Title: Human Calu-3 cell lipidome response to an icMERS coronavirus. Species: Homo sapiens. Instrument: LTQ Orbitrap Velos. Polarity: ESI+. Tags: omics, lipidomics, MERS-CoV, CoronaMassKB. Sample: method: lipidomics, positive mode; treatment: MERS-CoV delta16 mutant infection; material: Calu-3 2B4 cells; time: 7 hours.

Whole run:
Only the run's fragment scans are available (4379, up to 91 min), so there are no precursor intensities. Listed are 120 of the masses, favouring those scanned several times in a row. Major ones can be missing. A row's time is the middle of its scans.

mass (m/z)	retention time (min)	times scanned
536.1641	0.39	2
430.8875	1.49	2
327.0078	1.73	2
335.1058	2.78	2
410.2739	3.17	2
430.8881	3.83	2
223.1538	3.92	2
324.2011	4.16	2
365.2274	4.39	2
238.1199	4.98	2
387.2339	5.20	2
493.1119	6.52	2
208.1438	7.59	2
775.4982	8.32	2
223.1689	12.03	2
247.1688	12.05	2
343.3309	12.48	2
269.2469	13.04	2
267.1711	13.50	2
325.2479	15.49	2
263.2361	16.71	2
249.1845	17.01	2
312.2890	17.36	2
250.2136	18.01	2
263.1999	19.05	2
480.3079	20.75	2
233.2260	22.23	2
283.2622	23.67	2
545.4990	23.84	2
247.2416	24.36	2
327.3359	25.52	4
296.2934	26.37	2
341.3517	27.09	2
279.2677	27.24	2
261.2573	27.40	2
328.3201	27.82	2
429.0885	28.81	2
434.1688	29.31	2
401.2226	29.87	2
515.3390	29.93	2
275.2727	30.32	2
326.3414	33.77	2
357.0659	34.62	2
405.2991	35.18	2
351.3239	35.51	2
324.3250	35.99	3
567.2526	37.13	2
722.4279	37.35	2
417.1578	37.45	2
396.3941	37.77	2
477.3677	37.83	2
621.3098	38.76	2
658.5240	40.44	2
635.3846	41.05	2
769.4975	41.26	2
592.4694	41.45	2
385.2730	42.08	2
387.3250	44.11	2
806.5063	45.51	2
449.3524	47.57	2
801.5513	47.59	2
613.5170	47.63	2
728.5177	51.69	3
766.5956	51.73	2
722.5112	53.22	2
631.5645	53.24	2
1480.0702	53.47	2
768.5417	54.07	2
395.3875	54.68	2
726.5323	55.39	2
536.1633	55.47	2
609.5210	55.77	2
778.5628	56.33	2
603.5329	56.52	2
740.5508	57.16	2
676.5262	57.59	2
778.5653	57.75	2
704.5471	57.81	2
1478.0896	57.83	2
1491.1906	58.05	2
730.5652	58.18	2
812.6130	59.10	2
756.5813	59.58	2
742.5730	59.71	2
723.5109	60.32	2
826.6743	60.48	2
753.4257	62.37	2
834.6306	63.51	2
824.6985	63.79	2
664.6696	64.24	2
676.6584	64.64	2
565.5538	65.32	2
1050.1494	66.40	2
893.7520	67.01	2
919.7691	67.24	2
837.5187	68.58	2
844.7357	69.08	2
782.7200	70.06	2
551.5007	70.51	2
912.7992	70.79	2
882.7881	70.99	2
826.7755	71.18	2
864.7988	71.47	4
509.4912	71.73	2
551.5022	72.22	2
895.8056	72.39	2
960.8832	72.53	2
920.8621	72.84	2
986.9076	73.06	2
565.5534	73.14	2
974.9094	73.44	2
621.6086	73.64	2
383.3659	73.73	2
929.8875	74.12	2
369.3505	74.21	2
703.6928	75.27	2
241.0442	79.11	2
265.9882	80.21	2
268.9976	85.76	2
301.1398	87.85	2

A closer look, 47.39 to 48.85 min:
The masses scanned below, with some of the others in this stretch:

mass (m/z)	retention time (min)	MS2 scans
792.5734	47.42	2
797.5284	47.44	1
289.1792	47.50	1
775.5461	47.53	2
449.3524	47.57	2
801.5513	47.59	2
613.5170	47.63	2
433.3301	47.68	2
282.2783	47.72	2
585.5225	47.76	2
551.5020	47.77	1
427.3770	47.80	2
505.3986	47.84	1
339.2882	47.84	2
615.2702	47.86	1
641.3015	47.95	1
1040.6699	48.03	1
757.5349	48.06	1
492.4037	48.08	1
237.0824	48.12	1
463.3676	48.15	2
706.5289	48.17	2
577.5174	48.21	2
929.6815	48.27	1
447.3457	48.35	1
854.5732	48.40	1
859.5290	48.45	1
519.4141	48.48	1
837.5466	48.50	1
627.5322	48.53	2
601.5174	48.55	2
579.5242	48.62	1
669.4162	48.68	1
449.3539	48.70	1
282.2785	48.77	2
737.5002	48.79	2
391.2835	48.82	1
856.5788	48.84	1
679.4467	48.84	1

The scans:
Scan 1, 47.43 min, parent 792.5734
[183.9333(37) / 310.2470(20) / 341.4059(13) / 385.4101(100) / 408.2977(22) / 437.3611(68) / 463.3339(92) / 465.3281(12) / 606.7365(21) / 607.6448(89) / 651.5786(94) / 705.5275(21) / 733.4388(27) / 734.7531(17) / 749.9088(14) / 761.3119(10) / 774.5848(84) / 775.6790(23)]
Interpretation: Tentative composition C42H83NO10P+.

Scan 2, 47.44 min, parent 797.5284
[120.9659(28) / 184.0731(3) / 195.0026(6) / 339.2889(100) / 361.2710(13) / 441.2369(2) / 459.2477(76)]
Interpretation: Tentative composition C42H79NaO10P+.

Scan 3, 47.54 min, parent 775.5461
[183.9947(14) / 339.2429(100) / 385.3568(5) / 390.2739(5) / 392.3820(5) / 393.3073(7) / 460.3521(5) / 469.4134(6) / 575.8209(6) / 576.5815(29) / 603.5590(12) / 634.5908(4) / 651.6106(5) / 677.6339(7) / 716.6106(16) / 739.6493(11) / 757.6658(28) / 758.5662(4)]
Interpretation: Tentative composition C42H80O10P+. A better scan would help confirm this.

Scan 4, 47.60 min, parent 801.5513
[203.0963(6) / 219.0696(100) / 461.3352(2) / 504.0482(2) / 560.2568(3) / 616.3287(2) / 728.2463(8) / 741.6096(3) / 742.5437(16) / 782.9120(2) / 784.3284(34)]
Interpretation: Tentative composition C48H73N4O6+. This ion alone may not settle the call.

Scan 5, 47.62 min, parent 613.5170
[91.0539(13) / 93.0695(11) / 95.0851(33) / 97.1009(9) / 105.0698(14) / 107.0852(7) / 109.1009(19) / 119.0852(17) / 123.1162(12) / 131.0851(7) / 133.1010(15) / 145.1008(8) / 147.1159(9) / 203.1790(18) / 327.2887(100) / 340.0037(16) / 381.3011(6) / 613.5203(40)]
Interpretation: Tentative composition C40H69O4+.

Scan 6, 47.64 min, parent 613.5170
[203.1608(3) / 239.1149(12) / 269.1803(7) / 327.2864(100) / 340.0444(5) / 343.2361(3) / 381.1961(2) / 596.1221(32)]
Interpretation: The ion is C40H69O4+. A better scan would help confirm this.

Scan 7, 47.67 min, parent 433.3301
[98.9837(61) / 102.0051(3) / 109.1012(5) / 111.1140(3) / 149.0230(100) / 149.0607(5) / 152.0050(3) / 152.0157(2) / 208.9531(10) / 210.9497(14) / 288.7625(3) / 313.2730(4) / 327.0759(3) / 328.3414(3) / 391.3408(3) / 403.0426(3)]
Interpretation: Tentative composition C27H45O4+. (p = 0.58).
Structure candidates for C27H44O4 [M+H]+, most likely first:
- 16% 2-O-decyl 1-O-nonyl benzene-1,2-dicarboxylate, CCCCCCCCCCOC(=O)c1ccccc1C(=O)OCCCCCCCCC
- 84% none of these

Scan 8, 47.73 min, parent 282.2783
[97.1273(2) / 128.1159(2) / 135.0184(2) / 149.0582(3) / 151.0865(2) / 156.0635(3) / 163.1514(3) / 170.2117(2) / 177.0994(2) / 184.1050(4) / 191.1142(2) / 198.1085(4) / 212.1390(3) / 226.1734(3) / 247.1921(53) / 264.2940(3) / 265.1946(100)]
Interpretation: Tentative composition C18H36NO+. A better scan would help confirm this. Some main peaks are unassigned, so the spectrum may be mixed.

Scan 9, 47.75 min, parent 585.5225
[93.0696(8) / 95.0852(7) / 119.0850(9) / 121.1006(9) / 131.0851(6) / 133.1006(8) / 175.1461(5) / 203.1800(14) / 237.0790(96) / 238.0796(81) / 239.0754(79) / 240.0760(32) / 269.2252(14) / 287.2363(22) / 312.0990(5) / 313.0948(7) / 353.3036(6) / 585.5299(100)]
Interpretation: By mass alone: 133.1006 C10H13+, 121.1006 C9H13+, 119.0850 C9H11+, 95.0852 C7H11+, 93.0696 C7H9+. No formula scored well. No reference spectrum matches.

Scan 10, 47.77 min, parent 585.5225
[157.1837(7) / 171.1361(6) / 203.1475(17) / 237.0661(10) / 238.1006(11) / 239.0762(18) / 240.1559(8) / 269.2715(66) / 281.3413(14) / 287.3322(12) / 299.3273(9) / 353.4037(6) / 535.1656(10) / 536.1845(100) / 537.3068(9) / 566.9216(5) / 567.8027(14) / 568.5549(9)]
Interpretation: Tentative composition C39H69O3+. A better scan would help confirm this. Some main peaks are unassigned, so the spectrum may be mixed.

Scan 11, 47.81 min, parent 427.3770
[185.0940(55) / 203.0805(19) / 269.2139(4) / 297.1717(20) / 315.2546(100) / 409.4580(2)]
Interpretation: The ion is C26H51O4+. A better scan would help confirm this.

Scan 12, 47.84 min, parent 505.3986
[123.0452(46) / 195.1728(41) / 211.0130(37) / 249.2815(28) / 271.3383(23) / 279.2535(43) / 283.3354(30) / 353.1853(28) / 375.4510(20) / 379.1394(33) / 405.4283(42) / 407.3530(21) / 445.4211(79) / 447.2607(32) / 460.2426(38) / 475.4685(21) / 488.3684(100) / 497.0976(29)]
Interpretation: Tentative composition C30H53N2O4+.

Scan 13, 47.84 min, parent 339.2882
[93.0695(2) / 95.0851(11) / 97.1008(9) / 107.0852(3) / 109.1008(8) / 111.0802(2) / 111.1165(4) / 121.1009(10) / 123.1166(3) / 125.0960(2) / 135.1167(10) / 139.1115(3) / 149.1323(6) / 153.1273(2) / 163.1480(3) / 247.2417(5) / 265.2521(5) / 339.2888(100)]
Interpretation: Likely formula C21H40O4 ([M+H-H2O]+, ion C21H39O3+). (p = 0.84)

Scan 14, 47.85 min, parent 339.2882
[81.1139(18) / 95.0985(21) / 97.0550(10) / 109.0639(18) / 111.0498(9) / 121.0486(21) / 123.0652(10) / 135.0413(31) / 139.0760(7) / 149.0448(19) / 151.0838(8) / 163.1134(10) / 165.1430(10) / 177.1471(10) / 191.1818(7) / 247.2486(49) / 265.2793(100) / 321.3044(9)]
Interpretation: The ion is C21H39O3+. A better scan would help confirm this.

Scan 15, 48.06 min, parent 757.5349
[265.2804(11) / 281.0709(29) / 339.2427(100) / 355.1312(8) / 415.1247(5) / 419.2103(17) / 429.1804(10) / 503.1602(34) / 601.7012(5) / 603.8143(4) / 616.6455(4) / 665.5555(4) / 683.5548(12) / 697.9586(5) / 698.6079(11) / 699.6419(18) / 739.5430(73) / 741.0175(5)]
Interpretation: Tentative composition C42H78O9P+. A better scan would help confirm this. Some main peaks are unassigned, so the spectrum may be mixed.

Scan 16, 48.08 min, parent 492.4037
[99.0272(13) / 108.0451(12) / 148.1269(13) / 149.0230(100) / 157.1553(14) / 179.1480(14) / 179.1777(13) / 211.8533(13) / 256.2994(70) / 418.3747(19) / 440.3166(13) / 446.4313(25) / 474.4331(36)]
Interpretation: Tentative composition C30H54NO4+. A better scan would help confirm this. (p = 0.75)

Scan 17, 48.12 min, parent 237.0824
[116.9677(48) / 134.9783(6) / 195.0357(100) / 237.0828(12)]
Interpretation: Likely inorganic or metal-containing ion. (p = 0.93)

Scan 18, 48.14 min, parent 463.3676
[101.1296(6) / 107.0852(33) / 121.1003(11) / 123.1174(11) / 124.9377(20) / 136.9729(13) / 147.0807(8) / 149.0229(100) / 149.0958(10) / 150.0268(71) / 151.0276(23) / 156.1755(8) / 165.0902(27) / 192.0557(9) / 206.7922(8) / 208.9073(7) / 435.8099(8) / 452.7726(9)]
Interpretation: By mass alone: 149.0958 C10H13O+, 107.0852 C8H11+. No formula scored well. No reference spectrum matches.

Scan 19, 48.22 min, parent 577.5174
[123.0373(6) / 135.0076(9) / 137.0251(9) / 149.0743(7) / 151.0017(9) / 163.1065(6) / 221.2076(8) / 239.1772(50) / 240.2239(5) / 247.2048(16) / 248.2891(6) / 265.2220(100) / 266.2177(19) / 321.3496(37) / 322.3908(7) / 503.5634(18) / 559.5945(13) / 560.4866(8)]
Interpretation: Tentative composition C37H69O4+.

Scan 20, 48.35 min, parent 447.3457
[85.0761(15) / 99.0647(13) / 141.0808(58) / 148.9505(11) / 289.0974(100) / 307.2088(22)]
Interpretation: Tentative composition C28H47O4+. A better scan would help confirm this. Some main peaks are unassigned, so the spectrum may be mixed.

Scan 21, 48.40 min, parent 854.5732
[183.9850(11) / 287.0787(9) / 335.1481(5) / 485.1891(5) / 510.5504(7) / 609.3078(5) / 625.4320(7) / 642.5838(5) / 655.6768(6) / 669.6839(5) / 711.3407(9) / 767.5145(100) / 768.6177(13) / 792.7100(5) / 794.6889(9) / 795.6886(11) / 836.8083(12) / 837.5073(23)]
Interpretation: Tentative composition C43H85NO13P+. A better scan would help confirm this.

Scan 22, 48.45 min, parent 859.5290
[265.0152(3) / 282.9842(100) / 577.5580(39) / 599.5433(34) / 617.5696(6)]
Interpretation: Tentative composition C43H81NaO13P+. A better scan would help confirm this. (p = 0.70)

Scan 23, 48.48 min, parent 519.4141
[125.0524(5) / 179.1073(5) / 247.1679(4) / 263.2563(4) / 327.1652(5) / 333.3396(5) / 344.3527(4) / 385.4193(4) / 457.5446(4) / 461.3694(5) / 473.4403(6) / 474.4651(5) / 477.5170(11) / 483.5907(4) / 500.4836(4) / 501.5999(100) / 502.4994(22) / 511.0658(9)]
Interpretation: Tentative composition C31H55N2O4+. A better scan would help confirm this.

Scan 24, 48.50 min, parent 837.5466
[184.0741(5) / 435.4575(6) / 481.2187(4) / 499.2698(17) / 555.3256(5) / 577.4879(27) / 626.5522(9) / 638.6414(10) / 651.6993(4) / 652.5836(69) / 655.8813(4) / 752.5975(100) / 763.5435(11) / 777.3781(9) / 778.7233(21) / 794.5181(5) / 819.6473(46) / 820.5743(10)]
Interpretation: Tentative composition C43H82O13P+. This ion alone may not settle the call. Some main peaks are unassigned, so the spectrum may be mixed.

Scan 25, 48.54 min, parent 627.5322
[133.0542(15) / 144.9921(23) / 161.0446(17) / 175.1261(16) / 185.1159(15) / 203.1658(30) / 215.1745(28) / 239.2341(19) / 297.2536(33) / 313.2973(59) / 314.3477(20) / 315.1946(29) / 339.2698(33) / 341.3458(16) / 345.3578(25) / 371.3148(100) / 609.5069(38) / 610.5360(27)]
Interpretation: The ion is C41H71O4+. A better scan would help confirm this.

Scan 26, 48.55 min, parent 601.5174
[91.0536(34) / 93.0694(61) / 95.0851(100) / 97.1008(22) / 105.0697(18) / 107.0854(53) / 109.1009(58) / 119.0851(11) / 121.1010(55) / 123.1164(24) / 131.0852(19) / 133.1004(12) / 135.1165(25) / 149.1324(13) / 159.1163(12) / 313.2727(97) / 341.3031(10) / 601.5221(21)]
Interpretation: Tentative composition C39H69O4+.

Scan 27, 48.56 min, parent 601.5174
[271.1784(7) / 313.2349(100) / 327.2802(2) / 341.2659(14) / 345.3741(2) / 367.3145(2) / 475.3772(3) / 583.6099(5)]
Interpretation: The ion is C39H69O4+. A better scan would help confirm this.

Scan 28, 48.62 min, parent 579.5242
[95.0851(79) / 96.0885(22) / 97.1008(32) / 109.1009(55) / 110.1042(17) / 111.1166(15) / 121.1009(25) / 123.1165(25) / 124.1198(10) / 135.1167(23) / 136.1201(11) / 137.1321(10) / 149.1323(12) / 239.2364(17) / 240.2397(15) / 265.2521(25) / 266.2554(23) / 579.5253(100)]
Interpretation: By mass alone: 123.1165 C9H15+, 121.1009 C9H13+, 109.1009 C8H13+, 97.1008 C7H13+, 95.0851 C7H11+. Candidate ion formulas, none certain: C39H67N2O+, score 0.08. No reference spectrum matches.

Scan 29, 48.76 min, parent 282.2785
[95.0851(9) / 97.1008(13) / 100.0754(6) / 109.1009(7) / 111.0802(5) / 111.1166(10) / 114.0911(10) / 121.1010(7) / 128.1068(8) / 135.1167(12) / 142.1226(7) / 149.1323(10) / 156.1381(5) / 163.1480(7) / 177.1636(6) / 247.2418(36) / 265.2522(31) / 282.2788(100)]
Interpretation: Neutral losses: NH3 to 265.2522, H2O + NH3 to 247.2418. A weak lead: FA 18:1 amide, C18H35NO, [M+H]+. (p = 0.61)

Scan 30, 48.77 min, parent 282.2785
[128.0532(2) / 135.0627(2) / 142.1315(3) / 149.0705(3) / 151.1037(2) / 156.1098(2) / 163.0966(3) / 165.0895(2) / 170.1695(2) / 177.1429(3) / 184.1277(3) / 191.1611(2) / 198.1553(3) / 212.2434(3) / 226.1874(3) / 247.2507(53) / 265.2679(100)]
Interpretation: Tentative composition C18H36NO+. Some main peaks are unassigned, so the spectrum may be mixed.

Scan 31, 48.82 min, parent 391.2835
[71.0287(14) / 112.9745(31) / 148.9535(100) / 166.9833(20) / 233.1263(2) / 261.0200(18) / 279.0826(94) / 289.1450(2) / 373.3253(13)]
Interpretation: Tentative composition C24H39O4+. A better scan would help confirm this. Some main peaks are unassigned, so the spectrum may be mixed.

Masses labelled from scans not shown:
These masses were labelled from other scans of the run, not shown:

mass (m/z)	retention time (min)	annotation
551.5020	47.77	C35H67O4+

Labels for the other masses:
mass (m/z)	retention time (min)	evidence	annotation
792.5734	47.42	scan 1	tentatively C42H83NO10P+
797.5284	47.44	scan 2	tentatively C42H79NaO10P+
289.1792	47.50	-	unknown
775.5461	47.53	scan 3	tentatively C42H80O10P+
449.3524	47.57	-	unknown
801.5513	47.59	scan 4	tentatively C48H73N4O6+
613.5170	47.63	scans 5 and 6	tentatively C40H69O4+
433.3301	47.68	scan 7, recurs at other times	tentatively C27H45O4+ (perhaps background, or a peak's tail)
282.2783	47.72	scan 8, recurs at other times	tentatively C18H36NO+ (the spectrum may be mixed) (perhaps background, or a peak's tail)
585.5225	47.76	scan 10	tentatively C39H69O3+ (the spectrum may be mixed)
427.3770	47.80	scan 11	probably C26H51O4+
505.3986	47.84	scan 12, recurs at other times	tentatively C30H53N2O4+ (perhaps background, or a peak's tail)
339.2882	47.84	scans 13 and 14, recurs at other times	probably C21H40O4 [M+H-H2O]+ (perhaps background, or a peak's tail)
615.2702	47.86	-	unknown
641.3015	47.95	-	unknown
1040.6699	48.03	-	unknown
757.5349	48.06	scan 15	tentatively C42H78O9P+ (the spectrum may be mixed)
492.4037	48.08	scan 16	tentatively C30H54NO4+
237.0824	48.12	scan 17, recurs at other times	probably an inorganic or metal-containing ion (perhaps background, or a peak's tail)
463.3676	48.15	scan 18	unknown
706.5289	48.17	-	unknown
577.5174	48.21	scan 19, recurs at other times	tentatively C37H69O4+ (perhaps background, or a peak's tail)
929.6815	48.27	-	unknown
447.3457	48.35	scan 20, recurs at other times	tentatively C28H47O4+ (the spectrum may be mixed) (perhaps background, or a peak's tail)
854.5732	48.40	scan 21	tentatively C43H85NO13P+
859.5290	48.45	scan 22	tentatively C43H81NaO13P+
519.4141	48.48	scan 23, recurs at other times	tentatively C31H55N2O4+ (perhaps background, or a peak's tail)
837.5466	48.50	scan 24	tentatively C43H82O13P+ (the spectrum may be mixed)
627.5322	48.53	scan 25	probably C41H71O4+
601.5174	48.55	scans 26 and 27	tentatively C39H69O4+
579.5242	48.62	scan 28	unknown
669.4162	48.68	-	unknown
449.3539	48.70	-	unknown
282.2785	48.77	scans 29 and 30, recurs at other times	tentatively FA 18:1 amide, C18H35NO [M+H]+, usually a lab contaminant (perhaps background, or a peak's tail)
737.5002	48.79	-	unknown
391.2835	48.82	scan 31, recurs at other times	tentatively C24H39O4+ (the spectrum may be mixed) (perhaps background, or a peak's tail)
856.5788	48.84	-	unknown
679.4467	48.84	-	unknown